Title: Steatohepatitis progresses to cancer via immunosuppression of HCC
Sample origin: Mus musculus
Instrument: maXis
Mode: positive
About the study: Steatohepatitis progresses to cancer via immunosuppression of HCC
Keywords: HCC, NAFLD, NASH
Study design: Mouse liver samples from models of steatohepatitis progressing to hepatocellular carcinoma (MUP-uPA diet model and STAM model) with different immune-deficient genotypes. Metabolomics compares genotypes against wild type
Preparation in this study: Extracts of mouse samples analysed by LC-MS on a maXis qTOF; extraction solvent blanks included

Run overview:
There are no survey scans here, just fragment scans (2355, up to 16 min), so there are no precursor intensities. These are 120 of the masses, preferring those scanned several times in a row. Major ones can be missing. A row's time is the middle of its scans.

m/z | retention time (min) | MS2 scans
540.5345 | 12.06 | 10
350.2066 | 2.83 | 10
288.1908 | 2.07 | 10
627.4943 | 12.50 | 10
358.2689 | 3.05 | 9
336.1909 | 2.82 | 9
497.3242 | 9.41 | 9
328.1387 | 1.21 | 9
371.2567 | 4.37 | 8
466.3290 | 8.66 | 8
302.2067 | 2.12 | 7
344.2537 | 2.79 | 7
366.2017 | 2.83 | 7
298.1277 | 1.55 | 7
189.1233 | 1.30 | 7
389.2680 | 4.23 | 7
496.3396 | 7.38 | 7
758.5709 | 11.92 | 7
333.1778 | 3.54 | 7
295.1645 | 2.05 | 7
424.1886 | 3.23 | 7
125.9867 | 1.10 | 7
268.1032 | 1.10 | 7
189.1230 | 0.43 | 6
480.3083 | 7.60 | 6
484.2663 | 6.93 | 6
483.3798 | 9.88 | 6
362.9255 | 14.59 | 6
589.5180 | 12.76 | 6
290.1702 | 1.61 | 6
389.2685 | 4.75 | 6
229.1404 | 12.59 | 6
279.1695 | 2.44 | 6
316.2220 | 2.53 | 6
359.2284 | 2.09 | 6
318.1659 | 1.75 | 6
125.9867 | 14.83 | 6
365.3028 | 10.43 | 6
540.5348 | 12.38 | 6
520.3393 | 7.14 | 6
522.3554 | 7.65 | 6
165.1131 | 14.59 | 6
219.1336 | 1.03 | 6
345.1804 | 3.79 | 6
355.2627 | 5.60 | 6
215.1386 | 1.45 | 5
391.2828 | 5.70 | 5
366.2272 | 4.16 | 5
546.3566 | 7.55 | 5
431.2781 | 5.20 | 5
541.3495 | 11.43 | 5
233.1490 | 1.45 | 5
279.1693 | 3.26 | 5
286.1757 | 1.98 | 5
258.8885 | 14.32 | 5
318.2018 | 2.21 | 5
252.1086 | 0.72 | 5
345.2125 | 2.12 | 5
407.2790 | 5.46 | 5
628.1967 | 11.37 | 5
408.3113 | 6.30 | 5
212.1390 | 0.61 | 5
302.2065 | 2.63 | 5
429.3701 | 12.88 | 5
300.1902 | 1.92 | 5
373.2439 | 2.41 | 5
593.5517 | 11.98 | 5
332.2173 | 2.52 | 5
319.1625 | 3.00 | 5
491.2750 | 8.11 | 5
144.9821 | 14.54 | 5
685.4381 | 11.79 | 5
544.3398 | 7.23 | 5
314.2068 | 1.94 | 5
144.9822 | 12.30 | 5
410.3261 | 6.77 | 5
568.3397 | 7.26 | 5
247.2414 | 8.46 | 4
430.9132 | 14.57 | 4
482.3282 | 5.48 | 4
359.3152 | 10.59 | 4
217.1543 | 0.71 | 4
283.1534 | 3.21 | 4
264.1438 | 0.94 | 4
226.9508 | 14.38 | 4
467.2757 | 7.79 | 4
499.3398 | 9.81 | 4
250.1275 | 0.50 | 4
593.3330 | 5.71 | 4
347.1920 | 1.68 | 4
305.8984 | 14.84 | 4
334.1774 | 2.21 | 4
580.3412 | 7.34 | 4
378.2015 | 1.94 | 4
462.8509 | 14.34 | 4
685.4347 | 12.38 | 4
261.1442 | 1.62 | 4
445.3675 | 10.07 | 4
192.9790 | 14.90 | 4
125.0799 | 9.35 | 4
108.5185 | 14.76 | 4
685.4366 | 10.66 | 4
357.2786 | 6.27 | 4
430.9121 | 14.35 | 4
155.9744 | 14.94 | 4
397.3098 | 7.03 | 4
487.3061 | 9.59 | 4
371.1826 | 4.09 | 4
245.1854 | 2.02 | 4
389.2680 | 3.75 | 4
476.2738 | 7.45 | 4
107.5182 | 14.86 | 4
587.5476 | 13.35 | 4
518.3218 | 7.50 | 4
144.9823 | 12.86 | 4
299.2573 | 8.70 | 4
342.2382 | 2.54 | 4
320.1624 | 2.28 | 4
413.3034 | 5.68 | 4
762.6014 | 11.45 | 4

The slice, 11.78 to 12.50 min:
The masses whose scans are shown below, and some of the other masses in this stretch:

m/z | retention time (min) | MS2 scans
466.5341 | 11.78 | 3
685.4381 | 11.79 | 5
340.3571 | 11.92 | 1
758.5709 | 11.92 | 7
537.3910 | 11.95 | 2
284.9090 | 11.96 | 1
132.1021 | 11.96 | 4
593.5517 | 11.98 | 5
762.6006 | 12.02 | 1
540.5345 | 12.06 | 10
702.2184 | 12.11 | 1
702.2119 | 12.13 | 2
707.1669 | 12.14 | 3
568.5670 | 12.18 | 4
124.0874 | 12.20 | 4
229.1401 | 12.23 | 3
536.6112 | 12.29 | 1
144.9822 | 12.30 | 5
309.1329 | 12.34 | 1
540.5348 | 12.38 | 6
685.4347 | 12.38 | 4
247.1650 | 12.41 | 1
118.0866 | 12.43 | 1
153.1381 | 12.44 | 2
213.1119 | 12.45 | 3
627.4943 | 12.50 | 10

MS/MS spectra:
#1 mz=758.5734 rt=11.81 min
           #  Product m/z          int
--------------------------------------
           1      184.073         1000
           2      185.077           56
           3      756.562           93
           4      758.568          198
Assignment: A weak lead: PC 34:2, C42H80NO8P, [M+H]+.
Assigned peaks:
- 758.568 = C42H81NO8P+ (precursor)
- 184.073 = C5H15NO4P+

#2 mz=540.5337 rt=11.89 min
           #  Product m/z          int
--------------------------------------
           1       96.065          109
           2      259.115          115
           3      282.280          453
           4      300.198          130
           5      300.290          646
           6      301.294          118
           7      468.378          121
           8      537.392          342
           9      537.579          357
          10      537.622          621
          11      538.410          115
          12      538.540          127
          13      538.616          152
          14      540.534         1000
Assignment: Tentative composition C34H70NO3+.

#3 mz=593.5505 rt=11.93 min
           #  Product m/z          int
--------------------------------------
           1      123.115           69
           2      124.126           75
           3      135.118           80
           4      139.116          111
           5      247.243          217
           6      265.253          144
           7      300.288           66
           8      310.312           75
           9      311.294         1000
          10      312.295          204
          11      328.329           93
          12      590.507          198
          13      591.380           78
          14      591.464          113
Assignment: Tentative composition C38H73O4+. Likely class: Fatty Acyls.
Assigned peaks:
- 311.294 = C20H39O2+
- 265.253 = C18H33O+
- 247.243 = C18H31+

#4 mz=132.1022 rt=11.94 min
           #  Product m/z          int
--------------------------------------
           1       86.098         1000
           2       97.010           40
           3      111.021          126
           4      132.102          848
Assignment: Ion formula C6H14NO2+; adduct and structure open. A better scan would help confirm this.

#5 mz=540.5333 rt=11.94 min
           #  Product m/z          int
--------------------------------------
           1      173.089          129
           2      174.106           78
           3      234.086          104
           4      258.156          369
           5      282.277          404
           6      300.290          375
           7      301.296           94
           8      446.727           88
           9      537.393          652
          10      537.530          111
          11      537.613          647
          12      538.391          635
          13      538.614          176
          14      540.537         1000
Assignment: Tentative composition C34H70NO3+. Much of the strong signal is not assigned to this ion.

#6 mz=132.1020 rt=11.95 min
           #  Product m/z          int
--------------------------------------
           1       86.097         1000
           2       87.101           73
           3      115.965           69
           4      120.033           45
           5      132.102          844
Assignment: Tentatively Leucine, CC(C)CC(N)C(=O)O or a related isomer (C6H13NO2, [M+H]+). Likely class: Carboxylic acids and derivatives. A better scan would help confirm this.
Assigned peaks:
- 132.102 = C6H14NO2+ (precursor)
- 86.097 = C5H12N+ (loss of CH2O2)

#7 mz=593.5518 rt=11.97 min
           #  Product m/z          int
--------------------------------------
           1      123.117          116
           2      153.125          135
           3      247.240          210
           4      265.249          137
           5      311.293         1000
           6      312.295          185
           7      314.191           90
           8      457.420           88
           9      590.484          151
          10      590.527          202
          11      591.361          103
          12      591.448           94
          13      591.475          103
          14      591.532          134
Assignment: Tentative composition C38H73O4+. A better scan would help confirm this.

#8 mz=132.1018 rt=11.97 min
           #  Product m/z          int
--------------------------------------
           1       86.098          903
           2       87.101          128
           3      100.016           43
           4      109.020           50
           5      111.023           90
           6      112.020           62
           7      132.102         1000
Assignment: Ion formula C6H14NO2+; adduct and structure open. A better scan would help confirm this.

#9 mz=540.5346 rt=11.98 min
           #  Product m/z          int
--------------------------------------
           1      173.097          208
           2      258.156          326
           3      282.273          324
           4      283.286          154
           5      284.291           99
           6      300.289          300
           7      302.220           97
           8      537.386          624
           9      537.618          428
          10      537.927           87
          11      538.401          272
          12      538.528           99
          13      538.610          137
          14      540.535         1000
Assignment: Tentative composition C34H70NO3+. A better scan would help confirm this. Much of the strong signal is not assigned to this ion.

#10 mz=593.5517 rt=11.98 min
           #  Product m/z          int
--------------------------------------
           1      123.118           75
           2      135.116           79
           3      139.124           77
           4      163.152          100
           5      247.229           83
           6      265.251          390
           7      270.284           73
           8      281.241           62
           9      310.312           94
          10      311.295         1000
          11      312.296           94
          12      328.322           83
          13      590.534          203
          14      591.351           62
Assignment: Tentative composition C38H73O4+. Likely class: Fatty Acyls.
Assigned peaks:
- 311.295 = C20H39O2+

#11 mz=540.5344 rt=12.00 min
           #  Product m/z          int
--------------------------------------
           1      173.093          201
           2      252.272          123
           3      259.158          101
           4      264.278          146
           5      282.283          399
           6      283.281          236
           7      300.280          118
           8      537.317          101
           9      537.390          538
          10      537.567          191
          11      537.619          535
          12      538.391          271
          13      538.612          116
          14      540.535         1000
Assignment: Tentative composition C34H70NO3+. A better scan would help confirm this. Much of the strong signal is not assigned to this ion.

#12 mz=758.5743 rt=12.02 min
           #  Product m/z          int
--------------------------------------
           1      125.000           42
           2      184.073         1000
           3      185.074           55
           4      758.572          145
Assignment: A weak lead: PC 34:2, C42H80NO8P, [M+H]+.
Assigned peaks:
- 758.572 = C42H81NO8P+ (precursor)
- 184.073 = C5H15NO4P+
- 125.000 = C2H6O4P+

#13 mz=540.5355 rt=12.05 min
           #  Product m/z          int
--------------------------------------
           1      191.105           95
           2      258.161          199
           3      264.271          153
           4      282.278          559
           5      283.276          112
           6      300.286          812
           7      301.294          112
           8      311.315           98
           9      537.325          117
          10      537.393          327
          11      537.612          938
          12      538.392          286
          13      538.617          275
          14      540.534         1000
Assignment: Tentative composition C34H70NO3+. A better scan would help confirm this. Much of the strong signal is not assigned to this ion.

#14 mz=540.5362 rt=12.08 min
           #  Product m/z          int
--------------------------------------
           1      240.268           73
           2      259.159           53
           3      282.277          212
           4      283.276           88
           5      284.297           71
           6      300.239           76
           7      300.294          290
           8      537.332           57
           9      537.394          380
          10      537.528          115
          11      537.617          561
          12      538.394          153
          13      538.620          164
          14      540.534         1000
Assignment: Tentative composition C34H70NO3+. A better scan would help confirm this. Much of the strong signal is not assigned to this ion.

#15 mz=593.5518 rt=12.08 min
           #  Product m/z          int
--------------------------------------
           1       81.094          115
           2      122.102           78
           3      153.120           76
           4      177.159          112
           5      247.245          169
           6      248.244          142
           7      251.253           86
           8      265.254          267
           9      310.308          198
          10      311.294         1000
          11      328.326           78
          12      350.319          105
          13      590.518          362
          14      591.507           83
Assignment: Tentative composition C38H73O4+. Likely class: Fatty Acyls.
Assigned peaks:
- 311.294 = C20H39O2+
- 265.254 = C18H33O+

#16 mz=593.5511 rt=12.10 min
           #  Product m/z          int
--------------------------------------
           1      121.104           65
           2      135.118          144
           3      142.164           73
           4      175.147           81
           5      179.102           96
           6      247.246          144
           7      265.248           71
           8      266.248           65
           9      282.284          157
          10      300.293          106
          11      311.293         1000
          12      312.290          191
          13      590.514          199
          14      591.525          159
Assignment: Tentative composition C38H73O4+. A better scan would help confirm this.

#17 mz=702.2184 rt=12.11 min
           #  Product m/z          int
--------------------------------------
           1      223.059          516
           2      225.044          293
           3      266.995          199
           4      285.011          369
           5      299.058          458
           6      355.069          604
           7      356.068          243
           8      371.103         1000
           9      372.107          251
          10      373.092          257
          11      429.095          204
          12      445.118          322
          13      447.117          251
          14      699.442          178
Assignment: Likely siloxane background ion.

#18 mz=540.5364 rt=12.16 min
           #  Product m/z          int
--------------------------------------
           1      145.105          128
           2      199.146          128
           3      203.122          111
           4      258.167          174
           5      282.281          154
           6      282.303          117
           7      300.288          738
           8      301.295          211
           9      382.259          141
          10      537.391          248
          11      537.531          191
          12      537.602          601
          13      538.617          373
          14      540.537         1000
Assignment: Tentative composition C34H70NO3+. A better scan would help confirm this. Much of the strong signal is not assigned to this ion.

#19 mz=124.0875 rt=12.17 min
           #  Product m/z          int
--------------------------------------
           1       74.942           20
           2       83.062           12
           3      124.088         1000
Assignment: Ion formula C6H10N3+; adduct and structure open. A better scan would help confirm this.

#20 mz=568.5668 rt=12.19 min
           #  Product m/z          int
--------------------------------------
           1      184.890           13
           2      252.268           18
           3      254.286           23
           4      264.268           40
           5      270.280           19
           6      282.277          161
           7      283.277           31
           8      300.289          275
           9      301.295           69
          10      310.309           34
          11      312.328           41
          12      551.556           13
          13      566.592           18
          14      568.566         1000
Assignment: Ion formula C36H74NO3+; adduct and structure open. A better scan would help confirm this.

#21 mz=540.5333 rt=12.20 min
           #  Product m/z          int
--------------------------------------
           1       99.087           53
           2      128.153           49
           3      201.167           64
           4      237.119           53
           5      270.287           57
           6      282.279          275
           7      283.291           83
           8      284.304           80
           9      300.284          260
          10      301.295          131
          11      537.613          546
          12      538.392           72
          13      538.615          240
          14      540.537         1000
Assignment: Tentative composition C34H70NO3+. A better scan would help confirm this.

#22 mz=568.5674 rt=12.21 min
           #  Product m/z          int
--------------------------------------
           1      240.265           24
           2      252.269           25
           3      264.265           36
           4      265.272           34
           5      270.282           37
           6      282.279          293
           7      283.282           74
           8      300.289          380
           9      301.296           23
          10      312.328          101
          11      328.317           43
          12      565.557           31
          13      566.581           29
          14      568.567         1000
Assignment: A weak lead: Cer 36:0;O2, C36H73NO3, [M+H]+. A better scan would help confirm this.
Assigned peaks:
- 568.567 = C36H74NO3+ (precursor)
- 312.328 = C20H42NO+
- 300.289 = C18H38NO2+
- 282.279 = C18H36NO+
- 252.269 = C17H34N+

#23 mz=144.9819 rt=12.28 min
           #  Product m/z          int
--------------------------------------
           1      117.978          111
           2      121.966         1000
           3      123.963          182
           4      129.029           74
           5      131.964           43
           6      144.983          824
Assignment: Likely inorganic or metal-containing ion.

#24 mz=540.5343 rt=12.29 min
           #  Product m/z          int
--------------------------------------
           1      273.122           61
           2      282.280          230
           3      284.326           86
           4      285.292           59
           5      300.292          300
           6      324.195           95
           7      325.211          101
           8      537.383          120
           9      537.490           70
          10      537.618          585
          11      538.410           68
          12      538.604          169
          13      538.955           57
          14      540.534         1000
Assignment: Tentative composition C34H70NO3+.

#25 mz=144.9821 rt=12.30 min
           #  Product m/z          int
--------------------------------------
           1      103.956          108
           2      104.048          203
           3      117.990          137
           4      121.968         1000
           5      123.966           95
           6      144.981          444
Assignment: Likely inorganic or metal-containing ion.

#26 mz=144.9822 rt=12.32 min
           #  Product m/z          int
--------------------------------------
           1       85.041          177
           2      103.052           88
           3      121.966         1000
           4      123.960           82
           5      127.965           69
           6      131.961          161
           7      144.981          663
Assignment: Likely inorganic or metal-containing ion.

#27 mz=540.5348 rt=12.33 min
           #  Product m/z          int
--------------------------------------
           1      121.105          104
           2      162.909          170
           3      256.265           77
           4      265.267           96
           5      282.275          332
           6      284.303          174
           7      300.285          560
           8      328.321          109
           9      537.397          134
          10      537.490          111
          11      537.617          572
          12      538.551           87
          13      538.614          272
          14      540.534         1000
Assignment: Tentative composition C34H70NO3+. A better scan would help confirm this. Much of the strong signal is not assigned to this ion.

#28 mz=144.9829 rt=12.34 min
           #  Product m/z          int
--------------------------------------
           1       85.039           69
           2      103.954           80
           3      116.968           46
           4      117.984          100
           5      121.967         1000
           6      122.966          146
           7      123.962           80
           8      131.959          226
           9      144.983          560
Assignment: Likely inorganic or metal-containing ion.

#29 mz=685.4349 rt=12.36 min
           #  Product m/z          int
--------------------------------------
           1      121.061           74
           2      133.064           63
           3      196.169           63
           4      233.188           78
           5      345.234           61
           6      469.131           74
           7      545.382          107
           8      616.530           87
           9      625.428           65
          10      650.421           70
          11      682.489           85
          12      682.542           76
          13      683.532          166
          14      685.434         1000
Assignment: Ion formula C42H63NaO4P+; adduct and structure open. Another ion of the same compound would help confirm this.

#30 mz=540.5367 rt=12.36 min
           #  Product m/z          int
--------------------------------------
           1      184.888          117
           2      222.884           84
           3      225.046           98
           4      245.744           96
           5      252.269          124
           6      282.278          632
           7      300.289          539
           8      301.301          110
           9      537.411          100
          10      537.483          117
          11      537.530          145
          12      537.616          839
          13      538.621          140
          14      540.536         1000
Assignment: Tentative composition C34H70NO3+. A better scan would help confirm this.

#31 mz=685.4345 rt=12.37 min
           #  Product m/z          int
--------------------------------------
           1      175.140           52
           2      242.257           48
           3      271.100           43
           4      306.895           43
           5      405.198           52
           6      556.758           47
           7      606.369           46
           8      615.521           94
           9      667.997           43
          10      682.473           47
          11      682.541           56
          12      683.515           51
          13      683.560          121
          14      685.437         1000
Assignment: Ion formula C42H63NaO4P+; adduct and structure open. Another ion of the same compound would help confirm this.

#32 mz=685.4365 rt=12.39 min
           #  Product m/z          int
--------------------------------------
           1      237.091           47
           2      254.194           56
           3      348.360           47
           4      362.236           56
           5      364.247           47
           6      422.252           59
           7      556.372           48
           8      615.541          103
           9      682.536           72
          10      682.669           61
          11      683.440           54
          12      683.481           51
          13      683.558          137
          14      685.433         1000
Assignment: Tentative composition C42H63NaO4P+. Another ion of the same compound would help confirm this.

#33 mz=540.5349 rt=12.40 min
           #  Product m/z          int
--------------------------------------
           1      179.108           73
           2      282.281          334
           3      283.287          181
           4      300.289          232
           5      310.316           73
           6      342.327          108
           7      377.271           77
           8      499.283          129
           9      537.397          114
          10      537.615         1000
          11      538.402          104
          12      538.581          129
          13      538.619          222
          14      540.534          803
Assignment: Tentative composition C34H70NO3+. Much of the strong signal is not assigned to this ion.

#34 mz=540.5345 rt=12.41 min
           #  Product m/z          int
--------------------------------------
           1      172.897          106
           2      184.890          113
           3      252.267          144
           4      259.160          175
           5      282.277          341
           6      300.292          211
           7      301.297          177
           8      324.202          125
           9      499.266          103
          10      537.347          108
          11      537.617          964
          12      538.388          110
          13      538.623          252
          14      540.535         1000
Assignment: Tentative composition C34H70NO3+. Much of the strong signal is not assigned to this ion.

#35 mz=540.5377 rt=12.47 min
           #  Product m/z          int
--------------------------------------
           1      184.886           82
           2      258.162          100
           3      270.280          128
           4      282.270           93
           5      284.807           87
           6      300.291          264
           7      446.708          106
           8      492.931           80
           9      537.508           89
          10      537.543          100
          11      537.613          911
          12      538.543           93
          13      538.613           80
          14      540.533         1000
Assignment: Tentative composition C34H70NO3+. A better scan would help confirm this.

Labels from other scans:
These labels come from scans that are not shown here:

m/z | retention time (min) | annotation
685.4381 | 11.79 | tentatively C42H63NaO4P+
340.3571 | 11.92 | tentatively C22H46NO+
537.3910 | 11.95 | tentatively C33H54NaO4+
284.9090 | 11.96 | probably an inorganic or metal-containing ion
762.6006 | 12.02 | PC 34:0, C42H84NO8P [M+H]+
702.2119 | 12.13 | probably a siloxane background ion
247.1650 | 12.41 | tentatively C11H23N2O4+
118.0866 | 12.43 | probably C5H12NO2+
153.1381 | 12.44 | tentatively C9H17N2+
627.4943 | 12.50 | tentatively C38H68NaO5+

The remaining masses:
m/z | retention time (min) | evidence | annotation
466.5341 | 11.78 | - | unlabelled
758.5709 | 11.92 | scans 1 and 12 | tentatively PC 34:2, C42H80NO8P [M+H]+
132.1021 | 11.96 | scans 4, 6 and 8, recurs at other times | tentatively Leucine or an isomer, C6H13NO2 [M+H]+ (perhaps background, or a peak's tail)
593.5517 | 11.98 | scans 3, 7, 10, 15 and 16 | tentatively C38H73O4+
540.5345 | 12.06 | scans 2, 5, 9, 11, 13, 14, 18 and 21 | tentatively C34H70NO3+
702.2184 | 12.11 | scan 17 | probably a siloxane background ion
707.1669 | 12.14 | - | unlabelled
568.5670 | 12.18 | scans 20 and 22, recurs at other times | tentatively Cer 36:0;O2, C36H73NO3 [M+H]+ (perhaps background, or a peak's tail)
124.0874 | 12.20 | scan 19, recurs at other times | probably C6H10N3+ (perhaps background, or a peak's tail)
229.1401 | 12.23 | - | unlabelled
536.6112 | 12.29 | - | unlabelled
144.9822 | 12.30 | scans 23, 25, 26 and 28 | probably an inorganic or metal-containing ion
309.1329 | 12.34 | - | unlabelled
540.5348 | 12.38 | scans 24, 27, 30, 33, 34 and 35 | tentatively C34H70NO3+
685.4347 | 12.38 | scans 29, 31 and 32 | probably C42H63NaO4P+
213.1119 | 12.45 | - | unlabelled